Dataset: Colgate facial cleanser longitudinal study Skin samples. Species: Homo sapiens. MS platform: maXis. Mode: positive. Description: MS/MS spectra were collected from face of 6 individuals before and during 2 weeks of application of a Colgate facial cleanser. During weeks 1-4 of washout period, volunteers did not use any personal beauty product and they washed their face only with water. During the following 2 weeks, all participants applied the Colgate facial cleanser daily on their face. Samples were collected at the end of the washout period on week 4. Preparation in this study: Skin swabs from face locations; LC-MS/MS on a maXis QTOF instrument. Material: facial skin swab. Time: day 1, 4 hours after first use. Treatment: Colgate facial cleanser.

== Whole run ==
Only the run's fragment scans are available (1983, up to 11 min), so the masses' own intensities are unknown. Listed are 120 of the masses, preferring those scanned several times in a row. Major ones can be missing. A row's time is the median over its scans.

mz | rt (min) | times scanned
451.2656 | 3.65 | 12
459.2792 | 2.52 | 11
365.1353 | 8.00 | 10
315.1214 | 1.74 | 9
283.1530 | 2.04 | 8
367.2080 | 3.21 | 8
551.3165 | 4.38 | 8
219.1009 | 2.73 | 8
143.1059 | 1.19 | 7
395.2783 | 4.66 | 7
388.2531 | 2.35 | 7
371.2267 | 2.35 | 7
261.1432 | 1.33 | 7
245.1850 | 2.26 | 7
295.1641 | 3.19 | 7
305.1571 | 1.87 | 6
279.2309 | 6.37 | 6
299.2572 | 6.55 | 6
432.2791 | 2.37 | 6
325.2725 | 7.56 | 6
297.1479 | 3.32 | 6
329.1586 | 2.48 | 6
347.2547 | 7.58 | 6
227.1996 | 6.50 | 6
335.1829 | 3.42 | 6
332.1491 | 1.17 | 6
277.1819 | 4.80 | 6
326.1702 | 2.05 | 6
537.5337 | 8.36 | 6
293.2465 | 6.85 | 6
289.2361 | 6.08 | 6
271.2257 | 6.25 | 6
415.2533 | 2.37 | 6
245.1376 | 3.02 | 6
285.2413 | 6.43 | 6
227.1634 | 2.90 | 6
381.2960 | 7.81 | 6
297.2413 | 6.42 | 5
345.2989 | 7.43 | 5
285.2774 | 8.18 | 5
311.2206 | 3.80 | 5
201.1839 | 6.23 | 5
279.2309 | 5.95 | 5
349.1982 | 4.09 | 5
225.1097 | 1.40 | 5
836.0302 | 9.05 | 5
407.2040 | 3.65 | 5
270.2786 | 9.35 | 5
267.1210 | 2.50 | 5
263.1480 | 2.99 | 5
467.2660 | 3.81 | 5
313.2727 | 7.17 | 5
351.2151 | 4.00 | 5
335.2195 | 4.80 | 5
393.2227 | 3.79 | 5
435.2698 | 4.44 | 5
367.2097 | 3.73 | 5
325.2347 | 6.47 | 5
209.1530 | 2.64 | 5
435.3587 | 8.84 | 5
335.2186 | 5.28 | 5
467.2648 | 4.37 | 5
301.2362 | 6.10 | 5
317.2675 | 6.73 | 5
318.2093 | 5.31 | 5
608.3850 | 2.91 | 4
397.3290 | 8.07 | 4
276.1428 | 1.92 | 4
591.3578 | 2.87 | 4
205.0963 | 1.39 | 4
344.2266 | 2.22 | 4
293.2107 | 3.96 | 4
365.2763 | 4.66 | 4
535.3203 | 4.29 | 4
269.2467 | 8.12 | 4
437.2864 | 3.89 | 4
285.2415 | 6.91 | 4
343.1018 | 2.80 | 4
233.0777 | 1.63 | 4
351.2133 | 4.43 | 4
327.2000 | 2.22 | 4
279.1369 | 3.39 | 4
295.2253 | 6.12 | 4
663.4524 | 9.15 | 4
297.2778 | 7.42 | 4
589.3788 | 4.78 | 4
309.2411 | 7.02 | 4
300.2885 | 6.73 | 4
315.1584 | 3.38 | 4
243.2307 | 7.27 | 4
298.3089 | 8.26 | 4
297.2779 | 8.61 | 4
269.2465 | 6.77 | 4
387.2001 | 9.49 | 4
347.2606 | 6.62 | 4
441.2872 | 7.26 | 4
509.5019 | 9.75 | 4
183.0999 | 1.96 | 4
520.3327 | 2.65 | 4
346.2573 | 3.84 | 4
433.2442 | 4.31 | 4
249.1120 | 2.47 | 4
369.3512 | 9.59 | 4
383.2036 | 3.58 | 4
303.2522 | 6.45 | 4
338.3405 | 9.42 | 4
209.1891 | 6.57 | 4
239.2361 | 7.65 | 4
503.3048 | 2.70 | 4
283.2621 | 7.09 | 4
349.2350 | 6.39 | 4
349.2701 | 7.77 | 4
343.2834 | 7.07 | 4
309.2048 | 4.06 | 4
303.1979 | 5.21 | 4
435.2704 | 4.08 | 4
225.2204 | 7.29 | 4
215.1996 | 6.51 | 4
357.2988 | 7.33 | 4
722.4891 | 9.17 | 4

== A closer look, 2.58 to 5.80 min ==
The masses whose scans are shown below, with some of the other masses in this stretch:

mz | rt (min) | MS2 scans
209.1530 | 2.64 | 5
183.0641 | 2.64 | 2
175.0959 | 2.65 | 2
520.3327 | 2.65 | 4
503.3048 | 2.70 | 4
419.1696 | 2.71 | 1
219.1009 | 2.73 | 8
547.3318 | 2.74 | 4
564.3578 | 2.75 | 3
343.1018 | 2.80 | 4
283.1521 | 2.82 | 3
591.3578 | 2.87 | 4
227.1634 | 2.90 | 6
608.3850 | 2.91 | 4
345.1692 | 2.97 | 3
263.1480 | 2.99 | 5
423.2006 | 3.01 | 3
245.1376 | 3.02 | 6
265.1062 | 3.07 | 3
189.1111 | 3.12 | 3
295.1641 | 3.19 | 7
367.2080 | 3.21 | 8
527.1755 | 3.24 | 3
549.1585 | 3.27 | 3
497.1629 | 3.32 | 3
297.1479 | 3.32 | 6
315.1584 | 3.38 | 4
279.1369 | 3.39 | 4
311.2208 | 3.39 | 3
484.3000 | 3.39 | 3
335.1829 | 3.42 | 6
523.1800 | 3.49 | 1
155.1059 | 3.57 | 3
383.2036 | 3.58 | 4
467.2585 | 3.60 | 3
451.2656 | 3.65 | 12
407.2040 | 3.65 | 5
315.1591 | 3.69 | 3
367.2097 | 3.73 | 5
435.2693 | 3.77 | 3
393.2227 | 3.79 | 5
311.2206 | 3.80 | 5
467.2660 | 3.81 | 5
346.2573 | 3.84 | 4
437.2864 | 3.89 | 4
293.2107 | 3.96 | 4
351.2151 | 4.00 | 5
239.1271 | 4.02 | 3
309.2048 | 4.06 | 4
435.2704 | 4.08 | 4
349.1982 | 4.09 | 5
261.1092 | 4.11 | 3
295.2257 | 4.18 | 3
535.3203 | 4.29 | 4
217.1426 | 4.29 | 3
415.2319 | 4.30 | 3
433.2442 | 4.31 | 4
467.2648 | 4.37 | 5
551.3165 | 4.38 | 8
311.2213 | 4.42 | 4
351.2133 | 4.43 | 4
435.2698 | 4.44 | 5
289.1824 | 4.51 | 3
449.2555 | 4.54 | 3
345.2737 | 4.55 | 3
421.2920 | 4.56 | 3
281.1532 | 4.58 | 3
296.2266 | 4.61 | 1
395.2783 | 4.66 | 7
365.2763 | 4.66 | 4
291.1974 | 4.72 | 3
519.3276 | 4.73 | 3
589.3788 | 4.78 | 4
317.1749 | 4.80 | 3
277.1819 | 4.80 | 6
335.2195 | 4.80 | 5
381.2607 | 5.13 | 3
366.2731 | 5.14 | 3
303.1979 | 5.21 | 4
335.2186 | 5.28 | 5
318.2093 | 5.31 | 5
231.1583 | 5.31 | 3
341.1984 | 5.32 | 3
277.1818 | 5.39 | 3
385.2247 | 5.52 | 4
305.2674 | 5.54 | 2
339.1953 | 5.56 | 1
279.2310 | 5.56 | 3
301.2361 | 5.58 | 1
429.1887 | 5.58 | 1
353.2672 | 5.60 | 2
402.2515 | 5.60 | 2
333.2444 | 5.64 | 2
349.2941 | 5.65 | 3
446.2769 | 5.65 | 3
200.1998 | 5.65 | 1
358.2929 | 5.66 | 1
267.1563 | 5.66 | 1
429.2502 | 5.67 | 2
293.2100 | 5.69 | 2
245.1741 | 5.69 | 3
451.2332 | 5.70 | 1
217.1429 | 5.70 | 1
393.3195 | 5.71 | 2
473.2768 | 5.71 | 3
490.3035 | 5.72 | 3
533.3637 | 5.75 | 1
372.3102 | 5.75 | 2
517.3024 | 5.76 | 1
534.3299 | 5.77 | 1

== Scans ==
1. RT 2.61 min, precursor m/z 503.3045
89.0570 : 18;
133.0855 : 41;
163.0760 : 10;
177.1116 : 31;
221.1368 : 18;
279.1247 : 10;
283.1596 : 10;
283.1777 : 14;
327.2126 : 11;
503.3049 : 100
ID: [M+H]+ of C22H46O12, probably undecaethylene glycol, OCCOCCOCCOCCOCCOCCOCCOCCOCCOCCOCCO.

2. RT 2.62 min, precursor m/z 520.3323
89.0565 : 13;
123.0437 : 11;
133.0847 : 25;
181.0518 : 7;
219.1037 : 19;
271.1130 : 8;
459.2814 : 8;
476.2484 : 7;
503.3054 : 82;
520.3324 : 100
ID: Comes out with scan 1, and the two masses fit one molecule, C22H46O12, as [M+H]+ there and [M+NH4]+ here. The ion is then C22H50NO12+.
Annotated peaks:
- 123.0437 = C7H7O2+
- 133.0847 = C6H13O3+
- 459.2814 = C20H43O11+ (C2H7NO lost)
- 503.3054 = C22H47O12+ (NH3 lost)
- 520.3324 = C22H50NO12+ (precursor)

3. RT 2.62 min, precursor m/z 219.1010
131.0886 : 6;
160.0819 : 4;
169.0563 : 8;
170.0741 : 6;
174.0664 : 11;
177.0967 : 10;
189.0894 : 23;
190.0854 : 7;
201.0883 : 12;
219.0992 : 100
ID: Best ion formula, uncertain: C13H15O3+. May be an in-source fragment.

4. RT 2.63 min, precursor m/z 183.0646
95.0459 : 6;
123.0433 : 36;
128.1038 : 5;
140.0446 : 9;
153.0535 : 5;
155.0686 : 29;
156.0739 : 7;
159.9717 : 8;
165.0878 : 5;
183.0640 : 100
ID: Ion formula C9H11O4+; adduct and structure open. This scan alone may not settle the call.

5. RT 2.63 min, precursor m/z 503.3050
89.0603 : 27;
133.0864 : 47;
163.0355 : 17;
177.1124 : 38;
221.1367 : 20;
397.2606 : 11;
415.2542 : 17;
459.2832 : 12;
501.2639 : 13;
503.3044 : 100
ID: [M+H]+ of C22H46O12, probably undecaethylene glycol, OCCOCCOCCOCCOCCOCCOCCOCCOCCOCCOCCO.

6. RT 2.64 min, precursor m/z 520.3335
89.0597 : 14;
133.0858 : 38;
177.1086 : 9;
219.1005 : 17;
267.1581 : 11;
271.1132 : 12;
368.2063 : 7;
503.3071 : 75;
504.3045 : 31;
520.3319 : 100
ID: Comes out with scan 1, and together they fit one molecule, C22H46O12, as [M+H]+ there and [M+NH4]+ here. That would make the ion C22H50NO12+.
Annotated peaks:
- 89.0597 = C4H9O2+
- 133.0858 = C6H13O3+
- 219.1005 = C13H15O3+
- 267.1581 = C15H23O4+
- 503.3071 = C22H47O12+ (NH3 lost)
- 504.3045 = C21H46NO12+ (CH4 lost)
- 520.3319 = C22H50NO12+ (precursor)

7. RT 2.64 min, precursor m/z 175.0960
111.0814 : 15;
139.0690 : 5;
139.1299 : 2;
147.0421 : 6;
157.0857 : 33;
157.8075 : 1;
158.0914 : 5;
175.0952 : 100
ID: [M+H]+ of C8H14O4, probably Suberic acid, O=C(O)CCCCCCC(=O)O. Estimated probability 0.74.
Annotated peaks:
- 111.0814 = C7H11O+ (CH2O2 + H2O lost)
- 157.0857 = C8H13O3+ (H2O lost)
- 175.0952 = C8H15O4+ (precursor)
Ranked candidates for C8H14O4 [M+H]+:
- Suberic acid, O=C(O)CCCCCCC(=O)O 0.74
- other 0.26

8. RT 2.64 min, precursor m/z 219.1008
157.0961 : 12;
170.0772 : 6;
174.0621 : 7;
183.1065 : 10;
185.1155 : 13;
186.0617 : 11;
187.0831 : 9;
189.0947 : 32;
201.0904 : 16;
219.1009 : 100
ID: Ion formula C13H15O3+; adduct and structure open. This scan alone may not settle the call.

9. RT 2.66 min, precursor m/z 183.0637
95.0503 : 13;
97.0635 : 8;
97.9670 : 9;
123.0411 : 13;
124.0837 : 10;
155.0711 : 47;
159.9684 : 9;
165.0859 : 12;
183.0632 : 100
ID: Likely formula C9H10O4 ([M+H]+, ion C9H11O4+). This scan alone may not settle the call. Estimated probability 0.86.
Annotated peaks:
- 95.0503 = C6H7O+ (C3H4O3 lost)
- 97.0635 = C6H9O+ (C3H2O3 lost)
- 155.0711 = C8H11O3+ (CO lost)
- 183.0632 = C9H11O4+ (precursor)
Ranked candidates for C9H10O4 [M+H]+:
- methyl 5-formyl-4,5-dihydrooxepine-2-carboxylate, COC(=O)C1=CCC(C=O)C=CO1 0.13
- COC(=O)C(=O)C1CC2CC2C1=O 0.09
- COC(=O)C12C=CC(C=CC1)OO2 0.05
- 3,4-Dimethoxy-5-hydroxybenzaldehyde, COc1cc(C=O)cc(O)c1OC 0.04
- Syringaldehyde, COc1cc(C=O)cc(OC)c1O 0.03
- other 0.66

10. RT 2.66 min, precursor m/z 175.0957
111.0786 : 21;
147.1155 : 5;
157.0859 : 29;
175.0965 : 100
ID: Likely formula C8H14O4 ([M+H]+, ion C8H15O4+). Estimated probability 0.86.
Annotated peaks:
- 157.0859 = C8H13O3+ (H2O lost)
- 175.0965 = C8H15O4+ (precursor)
Ranked candidates for C8H14O4 [M+H]+:
- Suberic acid, O=C(O)CCCCCCC(=O)O 0.19
- other 0.81

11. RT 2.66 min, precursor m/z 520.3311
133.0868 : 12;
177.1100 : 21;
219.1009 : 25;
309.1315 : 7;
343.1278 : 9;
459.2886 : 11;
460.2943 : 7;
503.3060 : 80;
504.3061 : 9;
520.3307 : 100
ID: Comes out with scan 1, and the two masses fit one molecule, C22H46O12, as [M+H]+ there and [M+NH4]+ here. [M+NH4]+ of C22H46O12, probably undecaethylene glycol, OCCOCCOCCOCCOCCOCCOCCOCCOCCOCCOCCO. This scan alone may not settle the call. Estimated probability 0.87.
Annotated peaks:
- 133.0868 = C6H13O3+ from *CCOCCOCCO
- 219.1009 = C13H15O3+
- 503.3060 = C22H47O12+ (NH3 lost)
- 520.3307 = C22H50NO12+ (precursor)
Ranked candidates for C22H46O12 [M+NH4]+:
- undecaethylene glycol, OCCOCCOCCOCCOCCOCCOCCOCCOCCOCCOCCO 0.87
- other 0.13

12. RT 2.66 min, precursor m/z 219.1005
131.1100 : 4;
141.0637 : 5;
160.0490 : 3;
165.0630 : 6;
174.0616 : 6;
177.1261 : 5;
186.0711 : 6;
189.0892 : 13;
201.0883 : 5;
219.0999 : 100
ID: Ion formula C13H15O3+; adduct and structure open. This scan alone may not settle the call.

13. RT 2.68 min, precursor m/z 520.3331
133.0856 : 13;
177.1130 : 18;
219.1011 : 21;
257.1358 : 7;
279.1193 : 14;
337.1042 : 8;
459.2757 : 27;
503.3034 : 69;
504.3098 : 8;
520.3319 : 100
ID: Comes out with scan 1, and together they fit one molecule, C22H46O12, as [M+H]+ there and [M+NH4]+ here. [M+NH4]+ of C22H46O12, probably undecaethylene glycol, OCCOCCOCCOCCOCCOCCOCCOCCOCCOCCOCCO. This scan alone may not settle the call. Estimated probability 0.87.
Annotated peaks:
- 133.0856 = C6H13O3+ from *CCOCCOCCO
- 177.1130 = C8H17O4+ from *CCOCCOCCOCCO
- 219.1011 = C13H15O3+
- 257.1358 = C13H21O5+
- 459.2757 = C20H43O11+ from *OCCOCCOCCOCCOCCOCCOCCOCCOCCOCCO
- 503.3034 = C22H47O12+ (NH3 lost)
- 520.3319 = C22H50NO12+ (precursor)
Ranked candidates for C22H46O12 [M+NH4]+:
- undecaethylene glycol, OCCOCCOCCOCCOCCOCCOCCOCCOCCOCCOCCO 0.87
- other 0.13

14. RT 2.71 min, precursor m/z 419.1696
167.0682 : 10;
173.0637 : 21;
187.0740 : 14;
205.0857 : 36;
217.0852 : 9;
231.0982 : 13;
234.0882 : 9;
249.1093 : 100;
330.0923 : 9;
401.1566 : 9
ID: Likely formula C22H26O8 ([M+H]+, ion C22H27O8+). Some main peaks are unassigned, so the spectrum may be mixed.

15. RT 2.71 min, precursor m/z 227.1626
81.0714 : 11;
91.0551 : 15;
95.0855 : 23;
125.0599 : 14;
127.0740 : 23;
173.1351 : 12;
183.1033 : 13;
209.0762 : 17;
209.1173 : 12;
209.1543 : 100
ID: Best ion formula, uncertain: C13H23O3+. Estimated probability 0.72.
Annotated peaks:
- 91.0551 = C7H7+
- 95.0855 = C7H11+ (C6H12O3 lost)
- 125.0599 = C7H9O2+ (C6H14O lost)
- 127.0740 = C7H11O2+ (C6H12O lost)
- 209.1543 = C13H21O2+ (H2O lost)

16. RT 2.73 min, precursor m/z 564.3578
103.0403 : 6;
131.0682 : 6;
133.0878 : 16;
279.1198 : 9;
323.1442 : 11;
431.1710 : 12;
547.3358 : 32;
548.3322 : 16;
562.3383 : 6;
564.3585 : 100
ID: Ion formula C24H54NO13+; adduct and structure open. This scan alone may not settle the call.

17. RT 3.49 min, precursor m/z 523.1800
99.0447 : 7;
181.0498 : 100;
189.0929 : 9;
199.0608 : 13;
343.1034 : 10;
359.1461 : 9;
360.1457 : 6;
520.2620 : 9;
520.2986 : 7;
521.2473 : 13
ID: Best ion formula, uncertain: C25H31O12+. Estimated probability 0.79.
Annotated peaks:
- 99.0447 = C5H7O2+
- 181.0498 = C9H9O4+
- 199.0608 = C9H11O5+
- 343.1034 = C15H19O9+ (C10H12O3 lost)
- 359.1461 = C20H23O6+ (C5H8O6 lost)

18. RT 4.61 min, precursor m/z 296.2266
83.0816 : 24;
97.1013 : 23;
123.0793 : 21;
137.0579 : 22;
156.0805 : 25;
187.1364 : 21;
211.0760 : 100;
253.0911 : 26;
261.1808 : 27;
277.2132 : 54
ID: Formula: undetermined. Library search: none.

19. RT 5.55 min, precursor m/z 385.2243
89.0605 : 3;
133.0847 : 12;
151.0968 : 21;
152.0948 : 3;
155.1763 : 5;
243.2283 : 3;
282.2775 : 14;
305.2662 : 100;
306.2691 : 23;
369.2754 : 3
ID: Tentatively 2-[2-(2-undecoxyethoxy)ethoxy]ethyl hydrogen sulfate, CCCCCCCCCCCOCCOCCOCCOS(=O)(=O)O or a related isomer (C17H36O7S, [M+H]+). This scan alone may not settle the call. Estimated probability 0.60.
Annotated peaks:
- 133.0847 = C6H13O3+
- 151.0968 = C6H15O4+
- 305.2662 = C17H37O4+ (SO3 lost)

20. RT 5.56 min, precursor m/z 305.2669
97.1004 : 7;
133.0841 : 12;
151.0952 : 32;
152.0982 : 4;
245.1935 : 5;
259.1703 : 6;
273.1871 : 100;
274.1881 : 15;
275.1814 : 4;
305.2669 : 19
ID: Likely formula C17H36O4 ([M+H]+, ion C17H37O4+). Some main peaks are unassigned, so the spectrum may be mixed.

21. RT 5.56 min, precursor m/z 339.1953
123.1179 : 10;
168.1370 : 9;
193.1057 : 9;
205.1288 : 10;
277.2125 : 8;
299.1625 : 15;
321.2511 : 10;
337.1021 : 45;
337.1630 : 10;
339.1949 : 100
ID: Fragments with one fitting formula: 123.1179 C9H15+. Formula: undetermined. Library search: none.

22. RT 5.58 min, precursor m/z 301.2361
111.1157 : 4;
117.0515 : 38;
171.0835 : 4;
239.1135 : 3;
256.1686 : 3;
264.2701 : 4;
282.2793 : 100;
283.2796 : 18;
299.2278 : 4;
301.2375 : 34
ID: Best ion formula, uncertain: C17H33O4+. This spectrum alone may not be enough to confirm it. Some main peaks are unassigned, so the spectrum may be mixed.

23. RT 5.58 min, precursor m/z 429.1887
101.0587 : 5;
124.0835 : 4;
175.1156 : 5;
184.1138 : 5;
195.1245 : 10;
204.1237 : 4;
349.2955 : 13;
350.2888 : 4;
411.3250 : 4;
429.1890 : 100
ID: Appears at about the same time as scan 19, and together they fit one molecule, C17H36O7S, as [M+H]+ there and [M+2Na-H]+ here. From this scan alone: Best ion formula, uncertain: C22H30NaO7+. This scan alone may not settle the call.

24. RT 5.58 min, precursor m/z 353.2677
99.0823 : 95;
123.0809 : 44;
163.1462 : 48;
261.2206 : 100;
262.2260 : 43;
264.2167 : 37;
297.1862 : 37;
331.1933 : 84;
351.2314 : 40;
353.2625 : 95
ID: Fragments with one fitting formula: 123.0809 C8H11O+. Formula: undetermined. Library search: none.

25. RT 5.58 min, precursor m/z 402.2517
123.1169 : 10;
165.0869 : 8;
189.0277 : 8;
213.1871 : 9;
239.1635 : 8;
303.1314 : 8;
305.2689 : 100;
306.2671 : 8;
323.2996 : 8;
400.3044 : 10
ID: Elutes with scan 19, and together they fit one molecule, C17H36O7S, as [M+H]+ there and [M+NH4]+ here. That would make the ion C17H40NO7S+.
Annotated peaks:
- 123.1169 = C9H15+
- 239.1635 = C14H23O3+
- 305.2689 = C17H37O4+ (H3NO3S lost)
Ranked candidates for C17H36O7S [M+NH4]+:
- 2-[2-(2-undecoxyethoxy)ethoxy]ethyl hydrogen sulfate, CCCCCCCCCCCOCCOCCOCCOS(=O)(=O)O 0.34
- other 0.66

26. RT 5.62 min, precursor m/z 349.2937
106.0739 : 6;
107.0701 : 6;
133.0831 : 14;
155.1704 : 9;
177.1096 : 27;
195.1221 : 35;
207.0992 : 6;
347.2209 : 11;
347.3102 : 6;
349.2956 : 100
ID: Likely formula C19H40O5 ([M+H]+, ion C19H41O5+).

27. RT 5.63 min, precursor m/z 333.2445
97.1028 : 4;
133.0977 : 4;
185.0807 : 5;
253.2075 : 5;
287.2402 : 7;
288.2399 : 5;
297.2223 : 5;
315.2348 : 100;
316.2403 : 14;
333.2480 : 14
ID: Best ion formula, uncertain: C18H37O3S+. Estimated probability 0.68.
Annotated peaks:
- 287.2402 = C17H35OS+ (CH2O2 lost)
- 297.2223 = C18H33OS+ (2 H2O lost)
- 315.2348 = C18H35O2S+ (H2O lost)
- 333.2480 = C18H37O3S+ (precursor)
Ranked candidates for C18H36O3S [M+H]+:
- 2-hexadecylsulfinylacetic acid, CCCCCCCCCCCCCCCCS(=O)CC(=O)O 0.12
- other 0.88

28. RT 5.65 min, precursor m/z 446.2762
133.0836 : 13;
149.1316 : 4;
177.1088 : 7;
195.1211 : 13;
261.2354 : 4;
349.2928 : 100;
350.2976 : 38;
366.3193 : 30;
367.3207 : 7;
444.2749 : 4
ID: Best ion formula, uncertain: C19H44NO8S+. Another ion of the same compound would help confirm this. Estimated probability 0.86.
Annotated peaks:
- 149.1316 = C11H17+
- 349.2928 = C19H41O5+ (H3NO3S lost)

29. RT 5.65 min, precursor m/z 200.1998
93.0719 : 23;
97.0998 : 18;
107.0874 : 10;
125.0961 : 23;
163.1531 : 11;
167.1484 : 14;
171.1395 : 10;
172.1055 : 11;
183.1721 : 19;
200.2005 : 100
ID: Likely formula C12H25NO ([M+H]+, ion C12H26NO+).

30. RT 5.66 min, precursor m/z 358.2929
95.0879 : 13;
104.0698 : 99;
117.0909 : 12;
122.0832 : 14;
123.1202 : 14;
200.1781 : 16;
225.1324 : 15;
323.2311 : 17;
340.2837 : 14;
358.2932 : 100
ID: Best ion formula, uncertain: C20H40NO4+. Estimated probability 0.84.
Annotated peaks:
- 104.0698 = C4H10NO2+
- 117.0909 = C6H13O2+
- 340.2837 = C20H38NO3+ (H2O lost)
- 358.2932 = C20H40NO4+ (precursor)

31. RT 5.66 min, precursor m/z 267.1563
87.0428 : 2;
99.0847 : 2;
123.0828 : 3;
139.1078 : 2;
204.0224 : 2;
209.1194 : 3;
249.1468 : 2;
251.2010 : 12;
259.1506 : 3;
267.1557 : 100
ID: Losses from the precursor: H2O to 249.1468. Fragments with one fitting formula: 87.0428 C4H7O2+. Formula: undetermined. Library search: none.

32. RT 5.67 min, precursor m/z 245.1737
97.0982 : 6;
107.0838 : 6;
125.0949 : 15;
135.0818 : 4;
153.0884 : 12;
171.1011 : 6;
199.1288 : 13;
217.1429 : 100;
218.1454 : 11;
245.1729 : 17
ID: Likely formula C13H24O4 ([M+H]+, ion C13H25O4+). This scan alone may not settle the call. Estimated probability 0.90.
Annotated peaks:
- 125.0949 = C8H13O+ (C5H12O3 lost)
- 171.1011 = C9H15O3+ (C4H10O lost)
- 217.1429 = C11H21O4+ (C2H4 lost)
- 245.1729 = C13H25O4+ (precursor)
Ranked candidates for C13H24O4 [M+H]+:
- Diethyl azelate, CCOC(=O)CCCCCCCC(=O)OCC 0.11
- diethyl 2-hexylpropanedioate, CCCCCCC(C(=O)OCC)C(=O)OCC 0.05
- other 0.84

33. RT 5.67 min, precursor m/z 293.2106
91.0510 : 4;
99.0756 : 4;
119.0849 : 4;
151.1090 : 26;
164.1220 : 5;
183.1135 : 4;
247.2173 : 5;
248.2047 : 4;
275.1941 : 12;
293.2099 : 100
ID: Best ion formula, uncertain: C18H29O3+.

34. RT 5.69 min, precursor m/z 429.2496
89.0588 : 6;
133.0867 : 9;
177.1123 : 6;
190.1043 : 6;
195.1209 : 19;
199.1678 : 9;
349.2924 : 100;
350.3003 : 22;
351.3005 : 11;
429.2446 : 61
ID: Losses from the precursor: SO3 to 349.2924. Fragments with one fitting formula: 89.0588 C4H9O2+. Ranked ion formulas (unconfirmed): C19H43O6P2+, score 0.17. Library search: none.

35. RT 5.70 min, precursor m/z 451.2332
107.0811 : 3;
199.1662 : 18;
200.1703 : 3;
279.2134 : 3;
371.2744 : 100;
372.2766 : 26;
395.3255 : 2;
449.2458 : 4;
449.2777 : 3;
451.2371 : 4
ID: Likely formula C19H40O8S ([M+Na]+, ion C19H40NaO8S+). Estimated probability 0.87. Class: Organic sulfuric acids and derivatives. Another ion of the same compound would help confirm this.
Annotated peaks:
- 371.2744 = C19H40NaO5+ (SO3 lost)
- 451.2371 = C19H40NaO8S+ (precursor)

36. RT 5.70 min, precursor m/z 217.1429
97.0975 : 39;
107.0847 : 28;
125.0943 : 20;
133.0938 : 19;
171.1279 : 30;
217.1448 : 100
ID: Best ion formula, uncertain: C11H21O4+.

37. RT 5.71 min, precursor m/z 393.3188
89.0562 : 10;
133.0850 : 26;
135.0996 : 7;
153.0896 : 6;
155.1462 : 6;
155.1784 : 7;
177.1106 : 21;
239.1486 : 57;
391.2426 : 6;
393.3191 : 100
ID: Likely formula C21H44O6 ([M+H]+, ion C21H45O6+). This scan alone may not settle the call. Estimated probability 0.86.
Annotated peaks:
- 153.0896 = C9H13O2+
- 155.1784 = C11H23+
- 239.1486 = C10H23O6+ (C11H22 lost)
- 393.3191 = C21H45O6+ (precursor)
Ranked candidates for C21H44O6 [M+H]+:
- 2-[2-[2-[2-(2-undecoxyethoxy)ethoxy]ethoxy]ethoxy]ethanol, CCCCCCCCCCCOCCOCCOCCOCCOCCO 0.30
- CCCCCCCC(C)CCOCCOCCOCCOCCOCCO 0.06
- CCCCCCCCC(C)COCCOCCOCCOCCOCCO 0.05
- CCCCCCC(C)CCCOCCOCCOCCOCCOCCO 0.04
- CCCCCCCCCC(C)OCCOCCOCCOCCOCCO 0.03
- other 0.52

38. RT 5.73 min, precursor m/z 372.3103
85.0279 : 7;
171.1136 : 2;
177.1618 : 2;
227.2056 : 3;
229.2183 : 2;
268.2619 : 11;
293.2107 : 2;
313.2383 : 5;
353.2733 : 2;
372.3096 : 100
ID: Best ion formula, uncertain: C21H42NO4+.

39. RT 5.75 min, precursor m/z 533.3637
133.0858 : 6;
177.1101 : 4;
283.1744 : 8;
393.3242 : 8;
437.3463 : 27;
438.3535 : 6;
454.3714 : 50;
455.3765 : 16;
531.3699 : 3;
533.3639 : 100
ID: Best ion formula, uncertain: C26H54NaO9+.

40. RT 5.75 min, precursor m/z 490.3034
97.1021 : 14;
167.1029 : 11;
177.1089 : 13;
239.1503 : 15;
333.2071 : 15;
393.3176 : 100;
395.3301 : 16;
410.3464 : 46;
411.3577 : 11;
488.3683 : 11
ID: Likely formula C21H44O9S ([M+NH4]+, ion C21H48NO9S+). Estimated probability 0.88. Class: Organic sulfuric acids and derivatives. This scan alone may not settle the call.
Annotated peaks:
- 97.1021 = C7H13+
- 239.1503 = C10H23O6+
- 393.3176 = C21H45O6+ (H3NO3S lost)
Ranked candidates for C21H44O9S [M+NH4]+:
- CCCCCCCCCCCOCCOCCOCCOCCOCCOS(=O)(=O)O (in silico) 0.14
- other 0.86

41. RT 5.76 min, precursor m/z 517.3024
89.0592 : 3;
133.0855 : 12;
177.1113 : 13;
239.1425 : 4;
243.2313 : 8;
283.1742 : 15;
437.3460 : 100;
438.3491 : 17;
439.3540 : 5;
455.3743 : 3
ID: Likely formula C23H48O10S ([M+H]+, ion C23H49O10S+). Estimated probability 0.89. Class: Organic sulfuric acids and derivatives.
Annotated peaks:
- 133.0855 = C6H13O3+
- 177.1113 = C8H17O4+
- 243.2313 = C15H31O2+
- 437.3460 = C23H49O7+ (SO3 lost)
Ranked candidates for C23H48O10S [M+H]+:
- CCCCCCCCCCCOCCOCCOCCOCCOCCOCCOS(=O)(=O)O (in silico) 0.18
- other 0.82

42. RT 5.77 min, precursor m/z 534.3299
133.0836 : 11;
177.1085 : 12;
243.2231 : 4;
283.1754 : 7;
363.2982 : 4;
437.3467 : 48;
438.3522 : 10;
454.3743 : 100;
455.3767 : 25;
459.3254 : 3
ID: Elutes with scan 41, and the two masses fit one molecule, C23H48O10S, as [M+H]+ there and [M+NH4]+ here. The ion is then C23H52NO10S+.

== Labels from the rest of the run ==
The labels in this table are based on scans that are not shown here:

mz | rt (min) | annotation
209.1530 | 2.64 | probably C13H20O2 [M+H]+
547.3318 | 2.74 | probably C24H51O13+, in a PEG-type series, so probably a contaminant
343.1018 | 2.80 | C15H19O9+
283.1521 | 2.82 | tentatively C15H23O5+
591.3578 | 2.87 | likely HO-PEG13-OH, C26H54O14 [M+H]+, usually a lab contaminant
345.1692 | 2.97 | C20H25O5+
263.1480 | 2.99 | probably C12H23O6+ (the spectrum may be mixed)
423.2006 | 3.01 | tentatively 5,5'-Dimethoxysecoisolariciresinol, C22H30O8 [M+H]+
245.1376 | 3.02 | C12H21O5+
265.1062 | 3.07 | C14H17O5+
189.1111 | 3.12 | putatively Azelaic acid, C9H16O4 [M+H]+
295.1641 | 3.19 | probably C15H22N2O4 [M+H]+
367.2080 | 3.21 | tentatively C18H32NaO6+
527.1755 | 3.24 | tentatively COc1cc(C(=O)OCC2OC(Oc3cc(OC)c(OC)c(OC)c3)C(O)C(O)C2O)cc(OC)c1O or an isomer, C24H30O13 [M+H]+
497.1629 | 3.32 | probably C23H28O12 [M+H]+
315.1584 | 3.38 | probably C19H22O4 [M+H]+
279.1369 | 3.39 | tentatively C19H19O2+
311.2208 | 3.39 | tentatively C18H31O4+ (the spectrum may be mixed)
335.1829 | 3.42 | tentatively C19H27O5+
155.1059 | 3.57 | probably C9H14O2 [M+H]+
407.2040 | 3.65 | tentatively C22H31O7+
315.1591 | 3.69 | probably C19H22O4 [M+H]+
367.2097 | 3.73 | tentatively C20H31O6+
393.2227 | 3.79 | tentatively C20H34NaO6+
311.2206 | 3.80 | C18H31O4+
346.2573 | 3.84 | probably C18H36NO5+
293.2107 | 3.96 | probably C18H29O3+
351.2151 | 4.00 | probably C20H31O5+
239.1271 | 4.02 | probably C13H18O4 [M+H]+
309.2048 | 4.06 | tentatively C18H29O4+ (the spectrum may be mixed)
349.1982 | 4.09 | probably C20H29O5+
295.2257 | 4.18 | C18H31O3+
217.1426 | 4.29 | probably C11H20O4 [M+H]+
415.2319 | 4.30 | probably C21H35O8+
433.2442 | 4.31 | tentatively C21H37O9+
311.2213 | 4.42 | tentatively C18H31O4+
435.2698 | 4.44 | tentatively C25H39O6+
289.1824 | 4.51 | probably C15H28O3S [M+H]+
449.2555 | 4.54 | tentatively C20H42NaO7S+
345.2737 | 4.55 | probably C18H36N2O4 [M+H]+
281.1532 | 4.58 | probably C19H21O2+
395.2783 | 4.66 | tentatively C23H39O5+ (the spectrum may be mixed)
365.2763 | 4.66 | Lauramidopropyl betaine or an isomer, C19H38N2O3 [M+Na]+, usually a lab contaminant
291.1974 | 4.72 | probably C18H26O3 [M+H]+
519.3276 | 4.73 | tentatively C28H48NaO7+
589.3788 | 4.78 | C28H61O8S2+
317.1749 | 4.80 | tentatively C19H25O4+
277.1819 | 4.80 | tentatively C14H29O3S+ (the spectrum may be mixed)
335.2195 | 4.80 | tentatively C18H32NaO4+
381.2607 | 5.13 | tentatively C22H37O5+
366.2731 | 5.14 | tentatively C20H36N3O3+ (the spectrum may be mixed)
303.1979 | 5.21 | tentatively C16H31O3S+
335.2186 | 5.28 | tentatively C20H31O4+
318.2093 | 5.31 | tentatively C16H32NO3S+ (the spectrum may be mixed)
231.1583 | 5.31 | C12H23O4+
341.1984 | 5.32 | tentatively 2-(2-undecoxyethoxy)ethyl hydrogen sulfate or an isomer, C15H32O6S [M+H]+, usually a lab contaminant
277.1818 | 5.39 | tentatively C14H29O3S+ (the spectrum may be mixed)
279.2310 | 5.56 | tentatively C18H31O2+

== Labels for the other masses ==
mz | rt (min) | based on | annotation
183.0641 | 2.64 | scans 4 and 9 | probably C9H10O4 [M+H]+
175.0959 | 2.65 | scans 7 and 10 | likely Suberic acid, C8H14O4 [M+H]+
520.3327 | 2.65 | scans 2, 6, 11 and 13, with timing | probably [M+NH4]+ of the molecule that gives 503.3048 (likely undecaethylene glycol), usually a lab contaminant
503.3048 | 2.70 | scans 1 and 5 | likely undecaethylene glycol, C22H46O12 [M+H]+, usually a lab contaminant
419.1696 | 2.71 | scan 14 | probably C22H26O8 [M+H]+ (the spectrum may be mixed)
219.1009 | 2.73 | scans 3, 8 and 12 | tentatively C13H15O3+
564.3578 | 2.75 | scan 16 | probably C24H54NO13+
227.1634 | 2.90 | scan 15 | tentatively C13H23O3+
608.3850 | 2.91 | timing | probably [M+NH4]+ of the molecule that gives 591.3578 (likely HO-PEG13-OH), usually a lab contaminant
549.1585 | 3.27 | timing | probably [M+Na]+ of the molecule that gives 527.1755 (C24H30O13)
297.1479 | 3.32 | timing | probably [M+H-H2O]+ of the molecule that gives 315.1584 (C19H22O4)
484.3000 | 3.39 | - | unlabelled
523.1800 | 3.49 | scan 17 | tentatively C25H31O12+
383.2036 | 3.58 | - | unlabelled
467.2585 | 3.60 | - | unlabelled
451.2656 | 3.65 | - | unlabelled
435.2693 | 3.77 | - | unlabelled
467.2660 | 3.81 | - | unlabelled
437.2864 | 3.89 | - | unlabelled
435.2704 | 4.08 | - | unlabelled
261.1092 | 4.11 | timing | probably [M+Na]+ of the molecule that gives 239.1271 (C13H18O4)
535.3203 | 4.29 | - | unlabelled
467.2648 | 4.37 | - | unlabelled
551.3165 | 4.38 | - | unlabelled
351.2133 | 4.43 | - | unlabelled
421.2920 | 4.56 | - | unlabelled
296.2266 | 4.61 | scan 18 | unlabelled
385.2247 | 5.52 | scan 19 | tentatively 2-[2-(2-undecoxyethoxy)ethoxy]ethyl hydrogen sulfate or an isomer, C17H36O7S [M+H]+, usually a lab contaminant
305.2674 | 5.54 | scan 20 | probably C17H36O4 [M+H]+ (the spectrum may be mixed)
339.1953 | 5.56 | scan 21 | unlabelled
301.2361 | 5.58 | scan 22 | tentatively C17H33O4+ (the spectrum may be mixed)
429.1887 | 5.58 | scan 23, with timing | tentatively C22H30NaO7+, though it may just be [M+2Na-H]+ of the molecule that gives 385.2247 (C17H36O7S), usually a lab contaminant
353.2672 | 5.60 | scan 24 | unlabelled
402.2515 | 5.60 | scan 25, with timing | probably [M+NH4]+ of the molecule that gives 385.2247 (C17H36O7S), usually a lab contaminant
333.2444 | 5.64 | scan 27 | tentatively C18H37O3S+
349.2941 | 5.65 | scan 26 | probably C19H40O5 [M+H]+
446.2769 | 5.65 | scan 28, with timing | probably [M+NH4]+ of the molecule that gives 451.2332 (C19H40O8S)
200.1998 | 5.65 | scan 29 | probably C12H25NO [M+H]+
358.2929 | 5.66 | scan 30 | tentatively C20H40NO4+
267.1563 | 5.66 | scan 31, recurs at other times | unlabelled (perhaps background, or a peak's tail)
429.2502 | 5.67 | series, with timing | probably [M+H]+ of the molecule that gives 451.2332 (C19H40O8S)
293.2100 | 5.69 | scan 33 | tentatively C18H29O3+
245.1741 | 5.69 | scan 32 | probably C13H24O4 [M+H]+
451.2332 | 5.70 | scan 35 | probably C19H40O8S [M+Na]+
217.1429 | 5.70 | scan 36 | tentatively C11H21O4+
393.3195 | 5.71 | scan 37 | probably C21H44O6 [M+H]+
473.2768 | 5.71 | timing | probably [M+H]+ of the molecule that gives 490.3035 (C21H44O9S)
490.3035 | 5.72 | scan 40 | probably C21H44O9S [M+NH4]+
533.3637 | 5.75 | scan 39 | tentatively C26H54NaO9+
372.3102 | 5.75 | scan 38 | tentatively C21H42NO4+
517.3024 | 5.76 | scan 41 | probably C23H48O10S [M+H]+, in a PEG-type series, so probably a contaminant
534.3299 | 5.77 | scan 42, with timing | probably [M+NH4]+ of the molecule that gives 517.3024 (C23H48O10S), in a PEG-type series, so probably a contaminant

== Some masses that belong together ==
- At 2.70 min, 2 masses probably come from one molecule, likely undecaethylene glycol (C22H46O12), usually a lab contaminant: 503.3048 [M+H]+ and 520.3327 [M+NH4]+.
- At 2.87 min, 2 masses probably come from one molecule, likely HO-PEG13-OH (C26H54O14), usually a lab contaminant: 591.3578 [M+H]+ and 608.3850 [M+NH4]+.
- At 3.24 min, 2 masses probably come from one molecule, tentatively COc1cc(C(=O)OCC2OC(Oc3cc(OC)c(OC)c(OC)c3)C(O)C(O)C2O)cc(OC)c1O or an isomer (C24H30O13): 527.1755 [M+H]+ and 549.1585 [M+Na]+.
- At 3.38 min, 2 masses probably come from one molecule, C19H22O4: 315.1584 [M+H]+ and 297.1479 [M+H-H2O]+.
- At 4.02 min, 2 masses probably come from one molecule, C13H18O4: 239.1271 [M+H]+ and 261.1092 [M+Na]+.
- At 5.52 min, 2 masses probably come from one molecule, tentatively 2-[2-(2-undecoxyethoxy)ethoxy]ethyl hydrogen sulfate or an isomer (C17H36O7S), usually a lab contaminant: 385.2247 [M+H]+ and 402.2515 [M+NH4]+.
- At 5.70 min, 3 masses probably come from one molecule, C19H40O8S: 451.2332 [M+Na]+, 429.2502 [M+H]+ and 446.2769 [M+NH4]+.
- At 5.72 min, 2 masses probably come from one molecule, C21H44O9S: 490.3035 [M+NH4]+ and 473.2768 [M+H]+.
- At 5.76 min, 2 masses probably come from one molecule, C23H48O10S, in a PEG-type series, so probably a contaminant: 517.3024 [M+H]+ and 534.3299 [M+NH4]+.